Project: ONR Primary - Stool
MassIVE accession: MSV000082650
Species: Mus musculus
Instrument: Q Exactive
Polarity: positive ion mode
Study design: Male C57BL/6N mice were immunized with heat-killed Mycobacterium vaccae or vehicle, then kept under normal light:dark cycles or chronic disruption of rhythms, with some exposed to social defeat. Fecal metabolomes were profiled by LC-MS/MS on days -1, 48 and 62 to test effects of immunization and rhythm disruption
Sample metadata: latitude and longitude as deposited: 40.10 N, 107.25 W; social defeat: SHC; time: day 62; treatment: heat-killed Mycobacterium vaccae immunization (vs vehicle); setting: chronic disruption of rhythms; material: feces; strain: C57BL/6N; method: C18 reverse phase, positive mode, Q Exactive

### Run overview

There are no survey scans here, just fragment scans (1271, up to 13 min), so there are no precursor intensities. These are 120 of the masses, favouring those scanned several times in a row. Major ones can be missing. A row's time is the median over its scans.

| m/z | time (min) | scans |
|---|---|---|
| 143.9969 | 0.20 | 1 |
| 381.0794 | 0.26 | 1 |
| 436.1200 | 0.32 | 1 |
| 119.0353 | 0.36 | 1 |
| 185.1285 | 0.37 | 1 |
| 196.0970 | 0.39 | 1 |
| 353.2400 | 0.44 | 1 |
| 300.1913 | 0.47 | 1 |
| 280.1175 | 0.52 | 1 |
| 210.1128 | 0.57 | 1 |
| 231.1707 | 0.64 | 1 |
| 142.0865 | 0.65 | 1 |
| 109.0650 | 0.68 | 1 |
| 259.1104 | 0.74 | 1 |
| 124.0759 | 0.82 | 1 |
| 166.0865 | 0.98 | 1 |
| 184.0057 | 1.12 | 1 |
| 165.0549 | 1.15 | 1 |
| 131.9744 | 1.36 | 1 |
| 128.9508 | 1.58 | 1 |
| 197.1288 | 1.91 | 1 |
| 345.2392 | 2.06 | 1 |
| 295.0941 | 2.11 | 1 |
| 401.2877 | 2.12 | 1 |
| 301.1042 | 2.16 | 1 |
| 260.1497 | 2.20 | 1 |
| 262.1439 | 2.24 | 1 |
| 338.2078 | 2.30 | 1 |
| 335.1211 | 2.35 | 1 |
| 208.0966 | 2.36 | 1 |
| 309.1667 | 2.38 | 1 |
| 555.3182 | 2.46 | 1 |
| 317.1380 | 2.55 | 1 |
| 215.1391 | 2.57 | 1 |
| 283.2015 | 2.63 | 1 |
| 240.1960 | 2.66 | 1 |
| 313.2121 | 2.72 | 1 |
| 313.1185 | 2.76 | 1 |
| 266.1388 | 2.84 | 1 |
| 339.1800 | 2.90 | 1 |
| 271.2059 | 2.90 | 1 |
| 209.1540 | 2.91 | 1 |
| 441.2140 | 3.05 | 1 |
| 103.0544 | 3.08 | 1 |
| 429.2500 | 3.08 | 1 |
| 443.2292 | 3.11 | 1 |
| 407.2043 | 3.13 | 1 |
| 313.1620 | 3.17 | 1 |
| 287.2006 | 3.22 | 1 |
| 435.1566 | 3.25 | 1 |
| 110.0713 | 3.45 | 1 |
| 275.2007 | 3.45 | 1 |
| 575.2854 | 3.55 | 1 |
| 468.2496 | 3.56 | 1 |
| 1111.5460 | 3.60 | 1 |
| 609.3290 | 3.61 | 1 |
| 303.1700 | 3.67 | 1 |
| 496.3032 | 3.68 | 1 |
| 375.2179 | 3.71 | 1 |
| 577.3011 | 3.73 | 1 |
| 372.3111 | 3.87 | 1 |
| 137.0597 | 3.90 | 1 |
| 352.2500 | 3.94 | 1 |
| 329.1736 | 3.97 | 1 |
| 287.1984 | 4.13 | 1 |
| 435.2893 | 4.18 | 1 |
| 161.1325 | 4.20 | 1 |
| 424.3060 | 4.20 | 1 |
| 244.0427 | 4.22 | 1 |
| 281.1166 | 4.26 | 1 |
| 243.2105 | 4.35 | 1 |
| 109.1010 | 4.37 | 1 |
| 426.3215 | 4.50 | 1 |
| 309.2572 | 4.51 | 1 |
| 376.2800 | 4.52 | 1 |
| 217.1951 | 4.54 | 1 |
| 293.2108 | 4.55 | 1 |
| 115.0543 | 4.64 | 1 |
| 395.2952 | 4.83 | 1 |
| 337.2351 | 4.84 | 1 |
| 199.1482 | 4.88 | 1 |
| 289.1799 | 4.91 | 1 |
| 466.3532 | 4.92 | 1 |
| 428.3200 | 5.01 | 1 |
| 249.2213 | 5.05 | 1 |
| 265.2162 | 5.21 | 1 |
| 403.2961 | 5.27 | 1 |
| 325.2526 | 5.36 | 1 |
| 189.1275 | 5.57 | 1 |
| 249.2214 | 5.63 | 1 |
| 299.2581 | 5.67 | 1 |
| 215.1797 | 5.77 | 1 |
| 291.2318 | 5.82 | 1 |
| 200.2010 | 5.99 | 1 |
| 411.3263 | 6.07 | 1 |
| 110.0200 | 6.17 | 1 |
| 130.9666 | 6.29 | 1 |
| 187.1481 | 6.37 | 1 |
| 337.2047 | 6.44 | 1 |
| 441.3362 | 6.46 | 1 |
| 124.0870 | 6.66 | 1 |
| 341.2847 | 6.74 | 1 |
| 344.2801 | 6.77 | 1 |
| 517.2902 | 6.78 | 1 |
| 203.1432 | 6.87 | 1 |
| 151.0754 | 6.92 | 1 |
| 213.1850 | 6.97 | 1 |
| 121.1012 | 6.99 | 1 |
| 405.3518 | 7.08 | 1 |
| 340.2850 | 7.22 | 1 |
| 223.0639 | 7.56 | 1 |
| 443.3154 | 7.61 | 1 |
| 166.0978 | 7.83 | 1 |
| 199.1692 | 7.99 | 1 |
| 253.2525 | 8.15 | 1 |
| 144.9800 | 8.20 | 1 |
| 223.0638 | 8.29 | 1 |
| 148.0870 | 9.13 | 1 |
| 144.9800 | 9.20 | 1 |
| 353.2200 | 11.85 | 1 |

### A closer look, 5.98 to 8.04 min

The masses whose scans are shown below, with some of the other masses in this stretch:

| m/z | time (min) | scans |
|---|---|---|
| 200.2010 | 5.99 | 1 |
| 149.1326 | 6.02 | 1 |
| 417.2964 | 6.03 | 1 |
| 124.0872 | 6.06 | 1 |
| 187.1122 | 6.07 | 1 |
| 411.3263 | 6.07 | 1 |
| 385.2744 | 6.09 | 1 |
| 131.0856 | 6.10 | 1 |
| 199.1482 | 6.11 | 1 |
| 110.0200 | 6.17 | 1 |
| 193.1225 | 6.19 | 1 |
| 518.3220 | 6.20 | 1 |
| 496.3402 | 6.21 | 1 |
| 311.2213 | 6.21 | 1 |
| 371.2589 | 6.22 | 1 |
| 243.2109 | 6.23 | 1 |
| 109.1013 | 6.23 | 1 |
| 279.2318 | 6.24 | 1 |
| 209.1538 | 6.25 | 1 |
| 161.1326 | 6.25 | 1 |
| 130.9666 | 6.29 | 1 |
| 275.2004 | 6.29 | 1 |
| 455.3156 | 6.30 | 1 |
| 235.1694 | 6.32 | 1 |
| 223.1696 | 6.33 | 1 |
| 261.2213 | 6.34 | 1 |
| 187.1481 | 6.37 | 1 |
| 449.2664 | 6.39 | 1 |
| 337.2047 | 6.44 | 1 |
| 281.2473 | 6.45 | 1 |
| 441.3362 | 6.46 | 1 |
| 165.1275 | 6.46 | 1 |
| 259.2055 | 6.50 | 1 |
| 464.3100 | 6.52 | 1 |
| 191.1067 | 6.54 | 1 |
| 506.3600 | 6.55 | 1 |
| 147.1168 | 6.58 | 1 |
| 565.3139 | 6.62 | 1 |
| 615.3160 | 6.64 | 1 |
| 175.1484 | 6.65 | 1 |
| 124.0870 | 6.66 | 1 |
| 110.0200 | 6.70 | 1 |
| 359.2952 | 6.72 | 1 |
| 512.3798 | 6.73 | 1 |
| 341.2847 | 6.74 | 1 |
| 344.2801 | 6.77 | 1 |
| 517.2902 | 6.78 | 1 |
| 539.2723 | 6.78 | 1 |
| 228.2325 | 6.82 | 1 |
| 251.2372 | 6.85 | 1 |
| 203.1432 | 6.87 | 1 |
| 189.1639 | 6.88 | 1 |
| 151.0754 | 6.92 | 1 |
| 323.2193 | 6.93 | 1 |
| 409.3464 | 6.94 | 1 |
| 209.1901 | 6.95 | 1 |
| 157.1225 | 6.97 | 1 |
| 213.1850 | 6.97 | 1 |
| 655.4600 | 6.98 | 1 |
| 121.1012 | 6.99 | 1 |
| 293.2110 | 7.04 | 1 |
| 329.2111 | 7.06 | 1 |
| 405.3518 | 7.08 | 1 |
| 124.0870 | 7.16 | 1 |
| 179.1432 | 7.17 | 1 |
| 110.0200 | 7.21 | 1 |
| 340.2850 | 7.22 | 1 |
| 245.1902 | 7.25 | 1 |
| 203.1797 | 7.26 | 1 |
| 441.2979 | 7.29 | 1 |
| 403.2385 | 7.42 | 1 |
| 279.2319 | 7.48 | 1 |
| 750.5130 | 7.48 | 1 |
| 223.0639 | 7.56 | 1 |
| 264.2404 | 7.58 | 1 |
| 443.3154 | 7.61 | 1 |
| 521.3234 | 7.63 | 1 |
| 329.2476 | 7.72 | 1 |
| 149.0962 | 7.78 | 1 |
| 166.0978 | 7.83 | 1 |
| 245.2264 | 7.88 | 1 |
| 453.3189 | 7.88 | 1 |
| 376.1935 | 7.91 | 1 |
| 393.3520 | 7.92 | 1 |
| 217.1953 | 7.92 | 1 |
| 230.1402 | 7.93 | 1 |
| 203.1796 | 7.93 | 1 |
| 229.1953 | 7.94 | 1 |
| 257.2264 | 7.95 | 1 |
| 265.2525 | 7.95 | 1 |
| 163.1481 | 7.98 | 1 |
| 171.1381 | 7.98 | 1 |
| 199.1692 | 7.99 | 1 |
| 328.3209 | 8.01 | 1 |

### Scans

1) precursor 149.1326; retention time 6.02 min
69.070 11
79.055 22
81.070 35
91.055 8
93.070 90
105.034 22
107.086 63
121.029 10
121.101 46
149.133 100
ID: The ion is C11H17+.
Assigned peaks:
- 69.070: C5H9+ (loss of C6H8)
- 79.055: C6H7+ (loss of C5H10)
- 81.070: C6H9+ (loss of C5H8)
- 91.055: C7H7+ (loss of C4H10)
- 93.070: C7H9+ (loss of C4H8)
- 107.086: C8H11+ (loss of C3H6)
- 121.101: C9H13+ (loss of C2H4)
- 149.133: C11H17+ (precursor)

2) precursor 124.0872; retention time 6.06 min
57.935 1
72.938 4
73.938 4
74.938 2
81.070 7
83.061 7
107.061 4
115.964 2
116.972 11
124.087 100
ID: The ion is C6H10N3+.

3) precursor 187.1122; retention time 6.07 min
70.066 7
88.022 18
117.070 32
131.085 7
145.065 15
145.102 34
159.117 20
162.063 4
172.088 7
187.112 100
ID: Neutral losses: CO to 159.117, C2H2O to 145.102, C3H6 to 145.065. Small ions: 159.117 C12H15+, 145.102 C11H13+, 131.085 C10H11+, 117.070 C9H9+.

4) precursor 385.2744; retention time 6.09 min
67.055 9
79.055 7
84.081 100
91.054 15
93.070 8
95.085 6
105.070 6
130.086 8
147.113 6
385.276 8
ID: Small ions: 147.113 C6H15N2O2+, 130.086 C6H12NO2+, 105.070 C8H9+, 95.085 C7H11+, 93.070 C7H9+, 91.054 C7H7+, 84.081 C5H10N+, 79.055 C6H7+, 67.055 C5H7+.

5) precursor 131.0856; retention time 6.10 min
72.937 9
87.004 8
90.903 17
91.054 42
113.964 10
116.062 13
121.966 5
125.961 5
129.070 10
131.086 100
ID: Tentative composition C10H11+.

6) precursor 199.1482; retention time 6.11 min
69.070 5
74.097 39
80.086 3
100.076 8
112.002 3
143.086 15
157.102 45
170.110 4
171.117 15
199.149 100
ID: The ion is C15H19+.
Assigned peaks:
- 69.070: C5H9+
- 143.086: C11H11+ (loss of C4H8)
- 157.102: C12H13+ (loss of C3H6)
- 171.117: C13H15+ (loss of C2H4)
- 199.149: C15H19+ (precursor)

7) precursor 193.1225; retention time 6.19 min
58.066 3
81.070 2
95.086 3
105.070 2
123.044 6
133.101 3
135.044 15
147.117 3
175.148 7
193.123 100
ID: Ion C12H17O2+, likely [M+H]+ of C12H16O2; structure open.
Assigned peaks:
- 81.070: C6H9+
- 95.086: C7H11+ (loss of C5H6O2)
- 105.070: C8H9+ (loss of C4H8O2)
- 123.044: C7H7O2+ (loss of C5H10)
- 133.101: C10H13+ (loss of C2H4O2)
- 135.044: C8H7O2+ (loss of C4H10)
- 147.117: C11H15+ (loss of CH2O2)
- 193.123: C12H17O2+ (precursor)

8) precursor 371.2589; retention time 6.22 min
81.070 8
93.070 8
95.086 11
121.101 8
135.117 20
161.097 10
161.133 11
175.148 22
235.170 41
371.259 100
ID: Ion C24H35O3+, likely [M+H]+ of C24H34O3; structure open.
Candidates for C24H34O3 [M+H]+, with the chance of each:
- 3-oxochola-4,6-dien-24-oate, CC(CCC(=O)O)C1CCC2C3C=CC4=CC(=O)CCC4(C)C3CCC12C: 48%
- something else: 52%
Assigned peaks:
- 81.070: C6H9+
- 93.070: C7H9+
- 95.086: C7H11+
- 121.101: C9H13+
- 135.117: C10H15+
- 161.097: C11H13O+
- 161.133: C12H17+
- 175.148: C13H19+
- 235.170: C15H23O2+
- 371.259: C24H35O3+ (precursor)

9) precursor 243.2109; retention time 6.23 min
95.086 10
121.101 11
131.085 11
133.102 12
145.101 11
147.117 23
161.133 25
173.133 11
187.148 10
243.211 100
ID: The ion is C18H27+.
Candidates for C18H28O [M+H-H2O]+, with the chance of each:
- CCC=CCC=CCC=CC=CC(O)CC=CCC (in silico): 4%
- CCC=CCC=CC=CC(O)CC=CCC=CCC (in silico): 3%
- CCC=CCC=CCC=CCC=CC=CC(O)CC (in silico): 3%
- something else: 90%
Assigned peaks:
- 95.086: C7H11+
- 121.101: C9H13+
- 131.085: C10H11+
- 133.102: C10H13+
- 145.101: C11H13+ (loss of C7H14)
- 147.117: C11H15+ (loss of C7H12)
- 161.133: C12H17+ (loss of C6H10)
- 173.133: C13H17+ (loss of C5H10)
- 187.148: C14H19+ (loss of C4H8)
- 243.211: C18H27+ (precursor)

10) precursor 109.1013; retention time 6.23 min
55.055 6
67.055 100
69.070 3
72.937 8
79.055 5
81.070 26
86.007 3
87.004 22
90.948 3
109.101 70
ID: The ion is C8H13+.
Assigned peaks:
- 55.055: C4H7+ (loss of C4H6)
- 67.055: C5H7+ (loss of C3H6)
- 79.055: C6H7+ (loss of C2H6)
- 81.070: C6H9+ (loss of C2H4)
- 109.101: C8H13+ (precursor)

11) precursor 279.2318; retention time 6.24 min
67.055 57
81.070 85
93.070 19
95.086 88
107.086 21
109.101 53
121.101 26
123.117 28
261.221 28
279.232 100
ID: The ion is C18H31O2+. Class: Fatty Acyls.
Assigned peaks:
- 67.055: C5H7+
- 81.070: C6H9+
- 93.070: C7H9+
- 95.086: C7H11+
- 107.086: C8H11+
- 109.101: C8H13+
- 121.101: C9H13+
- 123.117: C9H15+
- 261.221: C18H29O+ (loss of H2O)
- 279.232: C18H31O2+ (precursor)

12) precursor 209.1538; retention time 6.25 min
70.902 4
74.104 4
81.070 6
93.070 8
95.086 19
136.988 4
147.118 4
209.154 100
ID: The ion is C13H21O2+.
Candidates for C13H20O2 [M+H]+, with the chance of each:
- Isobornyl acrylate, C=CC(=O)OC1CC2CCC1(C)C2(C)C: 17%
- 13-oxatetracyclo[6.4.1.12,6.01,8]tetradecan-14-ol, OC1C2CCCC1C13CCCCC1(C2)O3: 4%
- (1,7-dimethyl-7-bicyclo[2.2.1]heptanyl)methyl prop-2-enoate, C=CC(=O)OCC1(C)C2CCC1(C)CC2: 3%
- something else: 76%
Assigned peaks:
- 81.070: C6H9+
- 93.070: C7H9+
- 95.086: C7H11+
- 147.118: C11H15+ (loss of C2H6O2)
- 209.154: C13H21O2+ (precursor)

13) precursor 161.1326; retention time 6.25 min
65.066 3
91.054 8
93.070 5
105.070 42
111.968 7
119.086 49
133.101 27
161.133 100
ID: The ion is C12H17+.
Assigned peaks:
- 91.054: C7H7+ (loss of C5H10)
- 93.070: C7H9+ (loss of C5H8)
- 105.070: C8H9+ (loss of C4H8)
- 119.086: C9H11+ (loss of C3H6)
- 133.101: C10H13+ (loss of C2H4)
- 161.133: C12H17+ (precursor)

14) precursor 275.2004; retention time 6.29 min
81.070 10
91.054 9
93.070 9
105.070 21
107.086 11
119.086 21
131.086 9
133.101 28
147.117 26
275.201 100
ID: The ion is C18H27O2+. Class: Fatty Acyls.
Assigned peaks:
- 81.070: C6H9+
- 91.054: C7H7+
- 93.070: C7H9+
- 105.070: C8H9+
- 107.086: C8H11+
- 119.086: C9H11+
- 131.086: C10H11+
- 133.101: C10H13+
- 147.117: C11H15+
- 275.201: C18H27O2+ (precursor)

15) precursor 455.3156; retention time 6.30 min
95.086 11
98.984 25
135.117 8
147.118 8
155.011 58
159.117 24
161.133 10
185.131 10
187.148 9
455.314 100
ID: The ion is C29H43O4+. A better scan would help confirm this.

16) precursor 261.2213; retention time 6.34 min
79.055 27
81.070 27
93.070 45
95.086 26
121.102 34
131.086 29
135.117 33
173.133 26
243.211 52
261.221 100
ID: The ion is C18H29O+.
Assigned peaks:
- 79.055: C6H7+
- 81.070: C6H9+
- 93.070: C7H9+
- 95.086: C7H11+
- 121.102: C9H13+
- 131.086: C10H11+
- 135.117: C10H15+
- 173.133: C13H17+ (loss of C5H12O)
- 243.211: C18H27+ (loss of H2O)
- 261.221: C18H29O+ (precursor)

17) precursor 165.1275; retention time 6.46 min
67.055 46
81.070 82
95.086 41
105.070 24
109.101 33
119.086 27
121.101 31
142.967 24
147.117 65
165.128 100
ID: The ion is C11H17O+. Class: Organooxygen compounds.
Assigned peaks:
- 67.055: C5H7+ (loss of C6H10O)
- 81.070: C6H9+ (loss of C5H8O)
- 95.086: C7H11+ (loss of C4H6O)
- 105.070: C8H9+ (loss of C3H8O)
- 109.101: C8H13+ (loss of C3H4O)
- 119.086: C9H11+ (loss of C2H6O)
- 121.101: C9H13+ (loss of C2H4O)
- 147.117: C11H15+ (loss of H2O)
- 165.128: C11H17O+ (precursor)

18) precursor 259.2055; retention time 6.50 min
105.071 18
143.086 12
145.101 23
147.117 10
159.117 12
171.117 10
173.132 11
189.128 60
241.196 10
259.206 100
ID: The ion is C18H27O+.
Assigned peaks:
- 105.071: C8H9+
- 143.086: C11H11+
- 145.101: C11H13+
- 147.117: C11H15+
- 159.117: C12H15+
- 171.117: C13H15+ (loss of C5H12O)
- 173.132: C13H17+ (loss of C5H10O)
- 189.128: C13H17O+ (loss of C5H10)
- 241.196: C18H25+ (loss of H2O)
- 259.206: C18H27O+ (precursor)

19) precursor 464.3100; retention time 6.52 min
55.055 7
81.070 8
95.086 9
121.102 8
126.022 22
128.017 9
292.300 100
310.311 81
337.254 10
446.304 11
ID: Small ions: 121.102 C9H13+, 95.086 C7H11+, 81.070 C6H9+, 55.055 C4H7+.

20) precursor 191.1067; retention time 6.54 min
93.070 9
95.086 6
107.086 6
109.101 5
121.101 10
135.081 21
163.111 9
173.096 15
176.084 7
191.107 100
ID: The ion is C12H15O2+.
Assigned peaks:
- 93.070: C7H9+ (loss of C5H6O2)
- 95.086: C7H11+ (loss of C5H4O2)
- 107.086: C8H11+ (loss of C4H4O2)
- 109.101: C8H13+ (loss of C4H2O2)
- 121.101: C9H13+ (loss of C3H2O2)
- 135.081: C9H11O+ (loss of C3H4O)
- 163.111: C11H15O+ (loss of CO)
- 173.096: C12H13O+ (loss of H2O)
- 176.084: C11H12O2+•
- 191.107: C12H15O2+ (precursor)

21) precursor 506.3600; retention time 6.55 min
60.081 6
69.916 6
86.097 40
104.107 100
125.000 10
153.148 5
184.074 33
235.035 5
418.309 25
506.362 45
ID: Ion C26H53NO6P+, likely [M+H]+ of C26H52NO6P; structure open.
Assigned peaks:
- 60.081: C3H10N+
- 86.097: C5H12N+
- 104.107: C5H14NO+
- 125.000: C2H6O4P+
- 184.074: C5H15NO4P+
- 418.309: C22H45NO4P+ (loss of C4H8O2)
- 506.362: C26H53NO6P+ (precursor)

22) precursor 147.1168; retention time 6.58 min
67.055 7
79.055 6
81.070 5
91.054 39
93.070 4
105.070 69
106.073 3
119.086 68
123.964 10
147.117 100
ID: The ion is C11H15+.
Assigned peaks:
- 67.055: C5H7+ (loss of C6H8)
- 79.055: C6H7+ (loss of C5H8)
- 81.070: C6H9+ (loss of C5H6)
- 91.054: C7H7+ (loss of C4H8)
- 93.070: C7H9+ (loss of C4H6)
- 105.070: C8H9+ (loss of C3H6)
- 119.086: C9H11+ (loss of C2H4)
- 147.117: C11H15+ (precursor)

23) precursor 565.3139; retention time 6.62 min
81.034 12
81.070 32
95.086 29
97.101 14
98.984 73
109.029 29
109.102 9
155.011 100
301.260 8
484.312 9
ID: Tentative composition C27H50O10P+. Class: Glycerophospholipids.
Assigned peaks:
- 81.034: C5H5O+
- 81.070: C6H9+
- 95.086: C7H11+
- 97.101: C7H13+
- 98.984: H4O4P+
- 109.029: C6H5O2+
- 109.102: C8H13+
- 155.011: C3H8O5P+

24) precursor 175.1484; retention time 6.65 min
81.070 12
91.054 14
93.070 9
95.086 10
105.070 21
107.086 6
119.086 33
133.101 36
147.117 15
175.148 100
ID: The ion is C13H19+.
Assigned peaks:
- 81.070: C6H9+ (loss of C7H10)
- 91.054: C7H7+ (loss of C6H12)
- 93.070: C7H9+ (loss of C6H10)
- 95.086: C7H11+ (loss of C6H8)
- 105.070: C8H9+ (loss of C5H10)
- 107.086: C8H11+ (loss of C5H8)
- 119.086: C9H11+ (loss of C4H8)
- 133.101: C10H13+ (loss of C3H6)
- 147.117: C11H15+ (loss of C2H4)
- 175.148: C13H19+ (precursor)

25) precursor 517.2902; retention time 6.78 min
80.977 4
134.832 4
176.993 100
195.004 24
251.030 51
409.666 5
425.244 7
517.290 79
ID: A weak lead: LPG O-18:2, C24H47O8P, [M+Na]+.
Assigned peaks:
- 176.993: C3H7NaO5P+
- 195.004: C3H9NaO6P+
- 251.030: C6H13NaO7P+
- 517.290: C24H47NaO8P+ (precursor)

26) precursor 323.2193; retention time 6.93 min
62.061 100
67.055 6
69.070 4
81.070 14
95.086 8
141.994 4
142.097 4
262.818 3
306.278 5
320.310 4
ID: Tentative composition C17H32NaO4+. This spectrum alone may not be enough to confirm it. Much of the strong signal is not assigned to this ion.

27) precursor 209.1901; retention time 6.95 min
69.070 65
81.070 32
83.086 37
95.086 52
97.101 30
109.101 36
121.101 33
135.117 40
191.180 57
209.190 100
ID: Ion C14H25O+, likely [M+H-H2O]+ of C14H26O2; structure open. Class: Fatty Acyls.
Assigned peaks:
- 69.070: C5H9+
- 81.070: C6H9+
- 83.086: C6H11+
- 95.086: C7H11+
- 97.101: C7H13+
- 109.101: C8H13+
- 121.101: C9H13+ (loss of C5H12O)
- 135.117: C10H15+ (loss of C4H10O)
- 191.180: C14H23+ (loss of H2O)
- 209.190: C14H25O+ (precursor)

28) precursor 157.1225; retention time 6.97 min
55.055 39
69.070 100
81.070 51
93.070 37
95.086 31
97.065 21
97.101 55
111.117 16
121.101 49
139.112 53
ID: Tentatively Delta-nonalactone, CCCCC1CCCC(=O)O1 or a related isomer (C9H16O2, [M+H]+).
Candidates for C9H16O2 [M+H]+, with the chance of each:
- Delta-nonalactone, CCCCC1CCCC(=O)O1: 28%
- -Nonanolactone, CCCCCC1CCC(=O)O1: 14%
- 3-Methyl-4-octanolide, CCCCC1OC(=O)CC1C: 5%
- 4-Hydroxynonenal, CCCCCC(O)C=CC=O: 3%
- something else: 50%
Assigned peaks:
- 55.055: C4H7+
- 69.070: C5H9+ (loss of C4H8O2)
- 81.070: C6H9+ (loss of C3H8O2)
- 93.070: C7H9+
- 95.086: C7H11+ (loss of C2H6O2)
- 97.065: C6H9O+ (loss of C3H8O)
- 97.101: C7H13+ (loss of C2H4O2)
- 111.117: C8H15+ (loss of CH2O2)
- 121.101: C9H13+ (loss of 2 H2O)
- 139.112: C9H15O+ (loss of H2O)

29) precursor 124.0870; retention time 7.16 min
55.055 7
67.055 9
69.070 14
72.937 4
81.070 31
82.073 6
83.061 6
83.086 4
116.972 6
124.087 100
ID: Ion C6H10N3+, likely [M+H]+ of C6H9N3; structure open.

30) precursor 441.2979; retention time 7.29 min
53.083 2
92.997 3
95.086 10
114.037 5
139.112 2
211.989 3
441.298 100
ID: [M+Na]+ of C26H42O4; best candidate, uncertain: Maxacalcitol, C=C1C(=CC=C2CCCC3(C)C2CCC3C(C)OCCC(C)(C)O)CC(O)CC1O. A better scan would help confirm this.
Candidates for C26H42O4 [M+Na]+, with the chance of each:
- Maxacalcitol, C=C1C(=CC=C2CCCC3(C)C2CCC3C(C)OCCC(C)(C)O)CC(O)CC1O: 58%
- 1-[2,4,6-trihydroxy-3-[(Z)-octadec-9-enyl]phenyl]ethanone, CCCCCCCCC=CCCCCCCCCc1c(O)cc(O)c(C(C)=O)c1O: 3%
- something else: 39%
Assigned peaks:
- 95.086: C7H11+
- 139.112: C9H15O+
- 441.298: C26H42NaO4+ (precursor)

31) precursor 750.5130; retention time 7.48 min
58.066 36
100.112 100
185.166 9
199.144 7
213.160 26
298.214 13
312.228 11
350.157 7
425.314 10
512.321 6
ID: Small ions: 100.112 C6H14N+, 58.066 C3H8N+.

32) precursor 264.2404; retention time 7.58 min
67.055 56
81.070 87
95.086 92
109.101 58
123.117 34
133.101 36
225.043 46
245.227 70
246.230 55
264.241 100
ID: A weak lead: FA 18:2, C18H32O2, [M+H-H2O]+. The selected precursor is its M+1 isotope peak.

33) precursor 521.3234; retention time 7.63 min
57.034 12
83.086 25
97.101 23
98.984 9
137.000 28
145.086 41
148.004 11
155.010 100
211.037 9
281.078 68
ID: Small ions: 145.086 C7H13O3+, 97.101 C7H13+, 83.086 C6H11+, 57.034 C3H5O+.

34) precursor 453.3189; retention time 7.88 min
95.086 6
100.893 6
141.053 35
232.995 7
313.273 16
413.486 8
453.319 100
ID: Ion C24H46NaO6+, likely [M+Na]+ of C24H46O6; structure open.
Candidates for C24H46O6 [M+Na]+, with the chance of each:
- Sorbitan stearate, CCCCCCCCCCCCCCCCCC(=O)OCC(O)C1OCC(O)C1O: 32%
- something else: 68%
Assigned peaks:
- 95.086: C7H11+
- 141.053: C5H10NaO3+
- 313.273: C19H37O3+
- 453.319: C24H46NaO6+ (precursor)

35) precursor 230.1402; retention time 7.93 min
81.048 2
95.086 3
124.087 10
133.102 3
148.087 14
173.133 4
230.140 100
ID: Tentative composition C12H16N5+.
Assigned peaks:
- 95.086: C7H11+
- 124.087: C6H10N3+
- 148.087: C8H10N3+ (loss of C4H6N2)
- 230.140: C12H16N5+ (precursor)

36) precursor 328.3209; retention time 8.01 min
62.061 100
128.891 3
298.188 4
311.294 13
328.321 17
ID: [M+H]+ of C20H41NO2; probably NAE 18:0, CCCCCCCCCCCCCCCCCC(=O)NCCO or a near isomer. Class: Organonitrogen compounds.
Assigned peaks:
- 62.061: C2H8NO+
- 311.294: C20H39O2+ (loss of NH3)
- 328.321: C20H42NO2+ (precursor)

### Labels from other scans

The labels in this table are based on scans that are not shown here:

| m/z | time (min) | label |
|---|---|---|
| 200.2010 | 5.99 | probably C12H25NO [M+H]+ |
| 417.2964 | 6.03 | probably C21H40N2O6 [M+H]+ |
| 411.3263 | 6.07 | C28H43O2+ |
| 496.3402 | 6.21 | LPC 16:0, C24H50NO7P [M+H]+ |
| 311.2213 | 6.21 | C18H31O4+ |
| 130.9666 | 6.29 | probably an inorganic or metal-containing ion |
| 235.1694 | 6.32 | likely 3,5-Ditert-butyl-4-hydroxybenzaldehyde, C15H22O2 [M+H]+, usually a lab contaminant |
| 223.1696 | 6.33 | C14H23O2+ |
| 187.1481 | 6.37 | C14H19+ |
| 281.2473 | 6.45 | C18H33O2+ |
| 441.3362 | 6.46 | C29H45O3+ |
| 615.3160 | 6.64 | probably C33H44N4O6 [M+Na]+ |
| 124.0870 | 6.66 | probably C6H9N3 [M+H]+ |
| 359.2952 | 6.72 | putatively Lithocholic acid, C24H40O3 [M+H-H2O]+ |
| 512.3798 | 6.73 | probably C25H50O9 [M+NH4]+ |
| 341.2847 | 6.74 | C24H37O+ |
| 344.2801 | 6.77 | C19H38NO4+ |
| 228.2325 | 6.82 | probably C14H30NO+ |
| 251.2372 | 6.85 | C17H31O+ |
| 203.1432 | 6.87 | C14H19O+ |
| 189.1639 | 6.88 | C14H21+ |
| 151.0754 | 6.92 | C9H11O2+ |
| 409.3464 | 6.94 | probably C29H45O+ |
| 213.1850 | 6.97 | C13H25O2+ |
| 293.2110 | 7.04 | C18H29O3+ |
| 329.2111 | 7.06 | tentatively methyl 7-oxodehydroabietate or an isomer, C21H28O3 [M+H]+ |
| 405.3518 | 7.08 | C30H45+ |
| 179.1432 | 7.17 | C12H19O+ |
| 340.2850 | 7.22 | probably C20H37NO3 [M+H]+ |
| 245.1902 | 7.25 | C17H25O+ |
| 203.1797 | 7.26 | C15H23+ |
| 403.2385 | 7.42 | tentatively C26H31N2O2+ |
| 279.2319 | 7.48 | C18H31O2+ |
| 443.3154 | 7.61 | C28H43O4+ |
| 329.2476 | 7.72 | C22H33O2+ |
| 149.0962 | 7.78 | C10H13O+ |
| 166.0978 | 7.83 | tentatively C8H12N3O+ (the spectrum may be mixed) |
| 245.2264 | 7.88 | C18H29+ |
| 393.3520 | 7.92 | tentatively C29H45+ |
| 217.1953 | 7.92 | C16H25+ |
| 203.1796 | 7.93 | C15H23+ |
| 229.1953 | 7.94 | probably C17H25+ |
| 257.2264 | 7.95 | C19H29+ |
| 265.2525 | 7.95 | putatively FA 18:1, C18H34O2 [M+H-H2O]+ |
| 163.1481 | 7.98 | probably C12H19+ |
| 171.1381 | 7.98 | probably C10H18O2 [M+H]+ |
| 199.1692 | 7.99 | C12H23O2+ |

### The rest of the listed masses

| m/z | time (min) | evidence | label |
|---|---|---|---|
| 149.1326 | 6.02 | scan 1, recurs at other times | C11H17+ (perhaps background, or a peak's tail) |
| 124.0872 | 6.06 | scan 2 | probably C6H10N3+ |
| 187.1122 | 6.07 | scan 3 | unassigned |
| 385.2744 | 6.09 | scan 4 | unassigned |
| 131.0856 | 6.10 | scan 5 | tentatively C10H11+ |
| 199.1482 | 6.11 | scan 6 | C15H19+ |
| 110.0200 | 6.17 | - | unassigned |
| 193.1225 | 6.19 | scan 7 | probably C12H16O2 [M+H]+ |
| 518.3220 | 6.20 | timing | probably [M+Na]+ of the molecule that gives 496.3402 (LPC 16:0) |
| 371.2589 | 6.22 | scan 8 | probably C24H34O3 [M+H]+ |
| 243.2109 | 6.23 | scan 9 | C18H27+ |
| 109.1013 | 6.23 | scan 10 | C8H13+ |
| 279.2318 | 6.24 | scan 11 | C18H31O2+ |
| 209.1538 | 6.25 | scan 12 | C13H21O2+ |
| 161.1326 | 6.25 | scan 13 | C12H17+ |
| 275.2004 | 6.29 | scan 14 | C18H27O2+ |
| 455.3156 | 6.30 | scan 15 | probably C29H43O4+ |
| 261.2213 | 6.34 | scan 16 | C18H29O+ |
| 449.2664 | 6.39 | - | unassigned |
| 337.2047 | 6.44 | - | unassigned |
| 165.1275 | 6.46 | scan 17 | C11H17O+ |
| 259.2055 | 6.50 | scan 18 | C18H27O+ |
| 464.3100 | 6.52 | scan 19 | unassigned |
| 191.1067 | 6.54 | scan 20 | C12H15O2+ |
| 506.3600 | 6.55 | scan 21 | probably C26H52NO6P [M+H]+ |
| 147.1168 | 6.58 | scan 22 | C11H15+ |
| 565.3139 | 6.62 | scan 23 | tentatively C27H50O10P+ |
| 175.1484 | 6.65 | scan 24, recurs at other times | C13H19+ (perhaps background, or a peak's tail) |
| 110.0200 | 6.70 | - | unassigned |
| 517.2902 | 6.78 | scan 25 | tentatively LPG O-18:2, C24H47O8P [M+Na]+ |
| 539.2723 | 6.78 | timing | probably [M+2Na-H]+ of the molecule that gives 517.2902 (tentatively LPG O-18:2) |
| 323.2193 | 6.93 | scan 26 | tentatively C17H32NaO4+ (the spectrum may be mixed) |
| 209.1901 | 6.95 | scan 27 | probably C14H26O2 [M+H-H2O]+ |
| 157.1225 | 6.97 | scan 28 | tentatively Delta-nonalactone or an isomer, C9H16O2 [M+H]+ |
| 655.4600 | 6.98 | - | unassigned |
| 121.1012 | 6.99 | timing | probably [M+H-2H2O]+ of the molecule that gives 157.1225 (tentatively Delta-nonalactone or an isomer) |
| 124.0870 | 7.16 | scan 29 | probably C6H9N3 [M+H]+ |
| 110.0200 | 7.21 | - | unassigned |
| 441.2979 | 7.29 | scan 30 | tentatively Maxacalcitol, C26H42O4 [M+Na]+ |
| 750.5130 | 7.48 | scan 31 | unassigned |
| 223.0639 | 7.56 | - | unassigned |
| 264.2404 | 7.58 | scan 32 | perhaps an isotope peak of C18H31O+ |
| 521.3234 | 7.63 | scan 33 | unassigned |
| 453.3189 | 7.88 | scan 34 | probably C24H46O6 [M+Na]+ |
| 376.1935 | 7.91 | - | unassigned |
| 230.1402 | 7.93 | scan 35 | tentatively C12H16N5+ |
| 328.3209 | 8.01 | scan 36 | likely NAE 18:0 or an isomer, C20H41NO2 [M+H]+ |

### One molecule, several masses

- At 6.21 min, 2 masses probably come from one molecule, LPC 16:0 (C24H50NO7P): 496.3402 [M+H]+ and 518.3220 [M+Na]+.
- At 6.78 min, 2 masses probably come from one molecule, tentatively LPG O-18:2 (C24H47O8P): 517.2902 [M+Na]+ and 539.2723 [M+2Na-H]+.
- At 6.97 min, 2 masses probably come from one molecule, tentatively Delta-nonalactone or an isomer (C9H16O2): 157.1225 [M+H]+ and 121.1012 [M+H-2H2O]+.